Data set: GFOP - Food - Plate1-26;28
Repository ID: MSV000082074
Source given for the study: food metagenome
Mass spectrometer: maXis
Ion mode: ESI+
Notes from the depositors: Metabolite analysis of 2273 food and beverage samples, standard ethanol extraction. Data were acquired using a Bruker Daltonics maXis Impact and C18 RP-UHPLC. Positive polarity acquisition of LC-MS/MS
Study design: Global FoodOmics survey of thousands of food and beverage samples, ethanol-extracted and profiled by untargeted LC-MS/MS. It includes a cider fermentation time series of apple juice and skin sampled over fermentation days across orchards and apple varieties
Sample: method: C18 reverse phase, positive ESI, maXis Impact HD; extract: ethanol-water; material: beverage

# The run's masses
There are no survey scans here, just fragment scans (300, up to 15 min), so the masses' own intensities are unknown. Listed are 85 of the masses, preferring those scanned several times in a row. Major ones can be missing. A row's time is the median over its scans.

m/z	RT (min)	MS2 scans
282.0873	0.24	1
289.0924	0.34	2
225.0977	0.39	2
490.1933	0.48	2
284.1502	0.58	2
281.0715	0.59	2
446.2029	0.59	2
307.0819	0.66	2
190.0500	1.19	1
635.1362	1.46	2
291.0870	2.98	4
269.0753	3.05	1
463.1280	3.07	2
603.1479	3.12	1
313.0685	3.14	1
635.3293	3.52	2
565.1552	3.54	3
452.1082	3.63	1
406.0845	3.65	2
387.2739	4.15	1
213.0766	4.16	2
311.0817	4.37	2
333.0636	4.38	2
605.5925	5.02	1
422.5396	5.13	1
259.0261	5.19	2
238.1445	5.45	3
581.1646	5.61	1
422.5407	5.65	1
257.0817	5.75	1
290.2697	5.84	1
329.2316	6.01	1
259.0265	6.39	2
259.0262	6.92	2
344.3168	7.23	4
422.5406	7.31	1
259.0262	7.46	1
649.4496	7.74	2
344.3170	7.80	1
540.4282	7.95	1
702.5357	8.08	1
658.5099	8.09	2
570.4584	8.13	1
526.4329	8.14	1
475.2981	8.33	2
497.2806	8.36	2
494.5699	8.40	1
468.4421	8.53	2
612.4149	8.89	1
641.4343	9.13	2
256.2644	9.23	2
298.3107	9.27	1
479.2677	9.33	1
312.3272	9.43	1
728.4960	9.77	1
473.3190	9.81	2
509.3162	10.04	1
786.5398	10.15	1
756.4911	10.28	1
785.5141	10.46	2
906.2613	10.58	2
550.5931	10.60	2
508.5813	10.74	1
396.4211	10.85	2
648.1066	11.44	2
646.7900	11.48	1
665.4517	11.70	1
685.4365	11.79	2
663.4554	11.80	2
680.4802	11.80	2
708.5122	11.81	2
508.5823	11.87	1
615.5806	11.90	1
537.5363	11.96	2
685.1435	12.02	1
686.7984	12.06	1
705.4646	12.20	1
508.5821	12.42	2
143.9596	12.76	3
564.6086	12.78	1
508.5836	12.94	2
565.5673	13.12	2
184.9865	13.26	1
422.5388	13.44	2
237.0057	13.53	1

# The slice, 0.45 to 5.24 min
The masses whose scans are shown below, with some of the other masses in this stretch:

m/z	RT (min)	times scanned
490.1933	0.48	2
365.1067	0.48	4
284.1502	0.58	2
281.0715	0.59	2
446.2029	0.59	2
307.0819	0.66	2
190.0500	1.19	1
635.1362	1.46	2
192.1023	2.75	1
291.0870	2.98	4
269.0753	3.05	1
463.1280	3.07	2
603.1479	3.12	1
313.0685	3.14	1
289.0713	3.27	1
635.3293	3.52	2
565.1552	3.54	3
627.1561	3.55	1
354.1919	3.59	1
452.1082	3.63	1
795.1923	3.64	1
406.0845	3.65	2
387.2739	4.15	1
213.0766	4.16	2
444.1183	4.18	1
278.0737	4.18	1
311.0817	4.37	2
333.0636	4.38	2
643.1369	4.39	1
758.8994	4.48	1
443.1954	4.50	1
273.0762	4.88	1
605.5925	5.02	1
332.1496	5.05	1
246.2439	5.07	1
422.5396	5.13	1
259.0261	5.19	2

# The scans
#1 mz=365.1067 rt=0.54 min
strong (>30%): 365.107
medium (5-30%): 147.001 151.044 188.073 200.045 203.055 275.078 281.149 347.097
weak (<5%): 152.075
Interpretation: C12H22NaO11+; most likely C12H22O11 as [M+Na]+. No structure assigned. Confidence 0.72.
Fragment ions:
m/z 203.055 C6H12NaO6+
m/z 275.078 C11H15O8+
m/z 347.097 C12H20NaO10+
m/z 365.107 precursor

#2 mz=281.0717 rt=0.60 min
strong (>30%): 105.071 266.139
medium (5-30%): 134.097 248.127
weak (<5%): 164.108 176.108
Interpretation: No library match. No confident formula. Small ions: 134.097 C9H12N+.

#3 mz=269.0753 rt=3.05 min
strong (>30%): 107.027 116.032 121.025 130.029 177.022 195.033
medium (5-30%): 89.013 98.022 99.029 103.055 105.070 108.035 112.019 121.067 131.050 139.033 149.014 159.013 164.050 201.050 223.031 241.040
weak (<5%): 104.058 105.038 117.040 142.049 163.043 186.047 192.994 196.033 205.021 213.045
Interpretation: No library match. No confident formula. Small ions: 103.055 C8H7+.

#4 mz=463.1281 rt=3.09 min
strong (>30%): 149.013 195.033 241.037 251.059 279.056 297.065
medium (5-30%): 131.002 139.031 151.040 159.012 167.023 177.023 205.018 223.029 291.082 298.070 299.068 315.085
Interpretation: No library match. Tentative formulas, best first: C21H24N2O8P+, score 0.15.

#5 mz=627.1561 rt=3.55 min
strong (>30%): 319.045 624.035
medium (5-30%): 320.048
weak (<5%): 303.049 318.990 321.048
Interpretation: Ion formula C27H31O17+; adduct and structure open. Confidence 1.00. Class: Flavonoids.
Fragment ions:
m/z 319.045 C15H11O8+

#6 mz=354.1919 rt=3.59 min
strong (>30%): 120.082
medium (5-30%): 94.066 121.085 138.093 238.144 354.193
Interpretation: C18H28NO6+; most likely C18H27NO6 as [M+H]+. No structure assigned. Confidence 0.91.
Fragment ions:
m/z 94.066 C6H8N+
m/z 120.082 C8H10N+
m/z 138.093 C8H12NO+
m/z 238.144 C13H20NO3+
m/z 354.193 precursor
Structure candidates for C18H27NO6 [M+H]+, most likely first:
CC=C(C)C(=O)OC1CCN2CC=C(COC(=O)C(O)C(C)(C)O)C12 0.06
CC=C(C)C(=O)OC1CCN2CC=C(COC(=O)C(C)(O)C(C)O)C12 (in silico) 0.06
CC(C)=CC(=O)OC1CCN2CC=C(COC(=O)C(C)(O)C(C)O)C12 0.04
something else 0.84

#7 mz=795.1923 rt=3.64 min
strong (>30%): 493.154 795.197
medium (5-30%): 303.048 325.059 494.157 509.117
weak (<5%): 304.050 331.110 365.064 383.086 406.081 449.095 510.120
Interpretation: C33H40NaO21+; most likely C33H40O21 as [M+Na]+. No structure assigned. Confidence 0.95. Class: Flavonoids.
Fragment ions:
m/z 325.059 C14H13O9+
m/z 795.197 precursor
Structure candidates for C33H40O21 [M+Na]+, most likely first:
quercetin-3-O-glc-1-3-rham-1-6-glucoside, CC1OC(OCC2OC(Oc3c(-c4ccc(O)c(O)c4)oc4cc(O)cc(O)c4c3=O)C(O)C(O)C2O)C(O)C(OC2OC(CO)C(O)C(O)C2O)C1O 0.11
Quercetin 3-O-glucosylrutinoside, CC1OC(OCC2OC(Oc3c(-c4ccc(O)c(O)c4)oc4cc(O)cc(O)c4c3=O)C(O)C(O)C2O)C(O)C(O)C1OC1OC(CO)C(O)C(O)C1O 0.04
something else 0.85

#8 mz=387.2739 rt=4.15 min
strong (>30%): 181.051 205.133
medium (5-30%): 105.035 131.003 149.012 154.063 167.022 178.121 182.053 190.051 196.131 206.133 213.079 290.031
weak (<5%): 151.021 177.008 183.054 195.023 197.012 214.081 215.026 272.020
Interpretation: Ion formula C20H36N4NaO2+; adduct and structure open. This scan alone may not settle the call. Confidence 0.96.
Fragment ions:
m/z 178.121 C9H17NNaO+
m/z 205.133 C10H18N2NaO+

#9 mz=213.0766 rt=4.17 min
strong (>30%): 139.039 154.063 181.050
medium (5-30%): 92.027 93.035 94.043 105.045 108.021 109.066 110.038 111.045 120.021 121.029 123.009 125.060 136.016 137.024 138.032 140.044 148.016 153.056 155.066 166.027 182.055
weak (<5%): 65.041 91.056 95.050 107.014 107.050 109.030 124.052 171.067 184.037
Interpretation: Ion formula C10H13O5+; adduct and structure open. Confidence 1.00. Class: Benzene and substituted derivatives.
Fragment ions:
m/z 93.035 C6H5O+
m/z 107.050 C7H7O+
m/z 109.066 C7H9O+
m/z 111.045 C6H7O2+
m/z 120.021 C7H4O2+•
m/z 121.029 C7H5O2+
m/z 125.060 C7H9O2+
m/z 137.024 C7H5O3+
m/z 138.032 C7H6O3+•
m/z 139.039 C7H7O3+
m/z 153.056 C8H9O3+
m/z 154.063 C8H10O3+•
m/z 166.027 C8H6O4+•
m/z 171.067 C8H11O4+
m/z 181.050 C9H9O4+

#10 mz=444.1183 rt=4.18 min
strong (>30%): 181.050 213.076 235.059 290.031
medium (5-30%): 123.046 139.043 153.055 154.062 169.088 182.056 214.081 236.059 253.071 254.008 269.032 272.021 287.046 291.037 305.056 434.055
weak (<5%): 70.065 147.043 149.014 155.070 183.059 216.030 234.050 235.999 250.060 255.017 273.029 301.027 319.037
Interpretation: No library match. Tentative formulas, best first: C17H23N3O9P+, score 0.16.

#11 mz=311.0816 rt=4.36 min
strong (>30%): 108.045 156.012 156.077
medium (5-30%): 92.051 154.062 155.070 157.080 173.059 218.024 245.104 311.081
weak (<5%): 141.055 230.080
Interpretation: [M+H]+ of C12H14N4O4S, probably Sulfadimethoxine, COc1cc(NS(=O)(=O)c2ccc(N)cc2)nc(OC)n1. Confidence 0.79. Class: Benzene and substituted derivatives.
Fragment ions:
m/z 92.051 C6H6N+
m/z 108.045 C6H6NO+
m/z 154.062 C6H8N3O2+
m/z 156.012 C6H6NO2S+
m/z 156.077 C6H10N3O2+
m/z 218.024 C6H8N3O4S+
m/z 245.104 C12H13N4O2+
m/z 311.081 precursor
Structure candidates for C12H14N4O4S [M+H]+, most likely first:
Sulfadimethoxine, COc1cc(NS(=O)(=O)c2ccc(N)cc2)nc(OC)n1 0.79
sulphamoprine, COc1cc(OC)nc(NS(=O)(=O)c2ccc(N)cc2)n1 0.09
Sulfadoxine, COc1ncnc(NS(=O)(=O)c2ccc(N)cc2)c1OC 0.05
something else 0.07

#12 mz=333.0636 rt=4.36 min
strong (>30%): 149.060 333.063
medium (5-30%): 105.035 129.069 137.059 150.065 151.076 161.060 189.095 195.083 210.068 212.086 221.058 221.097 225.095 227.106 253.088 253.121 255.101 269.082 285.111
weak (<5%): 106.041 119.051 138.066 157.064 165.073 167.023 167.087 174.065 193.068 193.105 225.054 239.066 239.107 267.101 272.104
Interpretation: Elutes with scan 11, and the two masses fit one molecule, C12H14N4O4S, as [M+H]+ there and [M+Na]+ here. Tentatively Sulfadimethoxine, COc1cc(NS(=O)(=O)c2ccc(N)cc2)nc(OC)n1 or a related isomer (C12H14N4O4S, [M+Na]+). This ion alone may not settle the call. Confidence 0.67.
Fragment ions:
m/z 105.035 C7H5O+
m/z 137.059 C6H7N3O+•
m/z 149.060 C9H9O2+
m/z 151.076 C9H11O2+
m/z 161.060 C10H9O2+
m/z 174.065 C7H9N3NaO+
m/z 195.083 C9H13N3S+•
m/z 212.086 C9H14N3OS+
m/z 221.058 C10H9N2O4+
m/z 255.101 C12H14N3NaO2+•
m/z 333.063 precursor

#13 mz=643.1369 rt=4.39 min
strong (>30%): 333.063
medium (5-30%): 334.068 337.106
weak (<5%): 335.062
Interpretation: Appears at about the same time as scan 11, and together they fit one molecule, C12H14N4O4S, as [M+H]+ there and [2M+Na]+ here. So this ion is probably C24H28N8NaO8S2+.

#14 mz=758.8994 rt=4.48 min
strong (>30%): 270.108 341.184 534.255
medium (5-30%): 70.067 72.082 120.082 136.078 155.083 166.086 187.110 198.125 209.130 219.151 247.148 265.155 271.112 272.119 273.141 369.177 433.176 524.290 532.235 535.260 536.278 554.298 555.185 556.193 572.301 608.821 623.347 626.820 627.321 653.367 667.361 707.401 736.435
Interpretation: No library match. No confident formula. Small ions: 136.078 C8H10NO+, 120.082 C8H10N+, 72.082 C4H10N+. Commonly read as 120.082 (phenylalanine immonium), though other structures fit.

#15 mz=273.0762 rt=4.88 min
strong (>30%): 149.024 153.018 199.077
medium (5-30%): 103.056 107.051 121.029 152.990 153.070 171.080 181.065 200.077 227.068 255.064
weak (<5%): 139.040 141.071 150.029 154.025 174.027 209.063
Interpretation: Tentatively Pinobanksin, O=C1c2c(O)cc(O)cc2OC(c2ccccc2)C1O (C15H12O5, [M+H]+). Confidence 0.64. Class: Flavonoids.
Fragment ions:
m/z 103.056 C8H7+
m/z 107.051 C7H7O+
m/z 121.029 C7H5O2+
m/z 141.071 C11H9+
m/z 149.024 C8H5O3+
m/z 153.018 C7H5O4+
m/z 153.070 C12H9+
m/z 181.065 C13H9O+
m/z 199.077 C13H11O2+
Structure candidates for C15H12O5 [M+H]+, most likely first:
Pinobanksin, O=C1c2c(O)cc(O)cc2OC(c2ccccc2)C1O 0.64
4,6,7-trihydroxy-3-phenyl-3,4-dihydrochromen-2-one, O=C1Oc2cc(O)c(O)cc2C(O)C1c1ccccc1 0.05
something else 0.31

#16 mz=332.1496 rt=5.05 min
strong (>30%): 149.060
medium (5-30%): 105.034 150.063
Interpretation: Tentatively Diethylene glycol dibenzoate, O=C(OCCOCCOC(=O)c1ccccc1)c1ccccc1 (C18H18O5, [M+NH4]+). Confidence 0.51. Class: Benzene and substituted derivatives.
Fragment ions:
m/z 105.034 C7H5O+
m/z 149.060 C9H9O2+
Structure candidates for C18H18O5 [M+NH4]+, most likely first:
Diethylene glycol dibenzoate, O=C(OCCOCCOC(=O)c1ccccc1)c1ccccc1 0.51
something else 0.49

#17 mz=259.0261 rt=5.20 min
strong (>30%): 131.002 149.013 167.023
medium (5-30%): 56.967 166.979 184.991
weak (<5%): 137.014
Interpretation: Likely metal adduct ion. Confidence 0.82.

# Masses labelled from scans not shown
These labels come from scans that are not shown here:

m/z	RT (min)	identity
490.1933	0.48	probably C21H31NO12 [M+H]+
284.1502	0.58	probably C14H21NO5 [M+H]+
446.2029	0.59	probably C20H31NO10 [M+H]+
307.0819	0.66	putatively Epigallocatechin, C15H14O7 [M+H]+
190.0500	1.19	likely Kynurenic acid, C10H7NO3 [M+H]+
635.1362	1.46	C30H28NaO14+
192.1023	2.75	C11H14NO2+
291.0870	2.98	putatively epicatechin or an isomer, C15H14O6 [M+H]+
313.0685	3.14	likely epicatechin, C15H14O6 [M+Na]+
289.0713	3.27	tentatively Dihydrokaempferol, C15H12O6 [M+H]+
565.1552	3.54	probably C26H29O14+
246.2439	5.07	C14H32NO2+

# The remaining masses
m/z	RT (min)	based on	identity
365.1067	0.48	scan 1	probably C12H22O11 [M+Na]+
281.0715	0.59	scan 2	no label
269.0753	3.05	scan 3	no label
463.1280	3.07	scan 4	no label
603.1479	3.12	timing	probably [2M+Na]+ of the molecule that gives 313.0685 (likely epicatechin)
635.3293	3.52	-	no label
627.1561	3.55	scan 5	C27H31O17+
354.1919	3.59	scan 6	probably C18H27NO6 [M+H]+
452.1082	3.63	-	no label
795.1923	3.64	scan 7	probably C33H40O21 [M+Na]+
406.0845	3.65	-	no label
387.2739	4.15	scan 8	probably C20H36N4NaO2+
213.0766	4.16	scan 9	C10H13O5+
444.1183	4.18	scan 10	no label
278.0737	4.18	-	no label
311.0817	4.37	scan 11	likely Sulfadimethoxine, C12H14N4O4S [M+H]+, often an added standard
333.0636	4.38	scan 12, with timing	probably [M+Na]+ of the molecule that gives 311.0817 (likely Sulfadimethoxine), often an added standard
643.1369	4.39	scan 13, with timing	probably [2M+Na]+ of the molecule that gives 311.0817 (likely Sulfadimethoxine), often an added standard
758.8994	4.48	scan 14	no label
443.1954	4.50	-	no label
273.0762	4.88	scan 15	tentatively Pinobanksin, C15H12O5 [M+H]+
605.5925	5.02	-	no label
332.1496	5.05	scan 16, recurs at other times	tentatively Diethylene glycol dibenzoate, C18H18O5 [M+NH4]+, usually a lab contaminant (perhaps background, or a peak's tail)
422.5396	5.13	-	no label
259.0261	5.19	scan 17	probably a metal adduct ion

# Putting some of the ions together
- At 3.14 min, 2 masses probably come from one molecule, likely epicatechin (C15H14O6): 313.0685 [M+Na]+ and 603.1479 [2M+Na]+.
- At 4.37 min, 3 masses probably come from one molecule, likely Sulfadimethoxine (C12H14N4O4S), often an added standard: 311.0817 [M+H]+, 333.0636 [M+Na]+ and 643.1369 [2M+Na]+.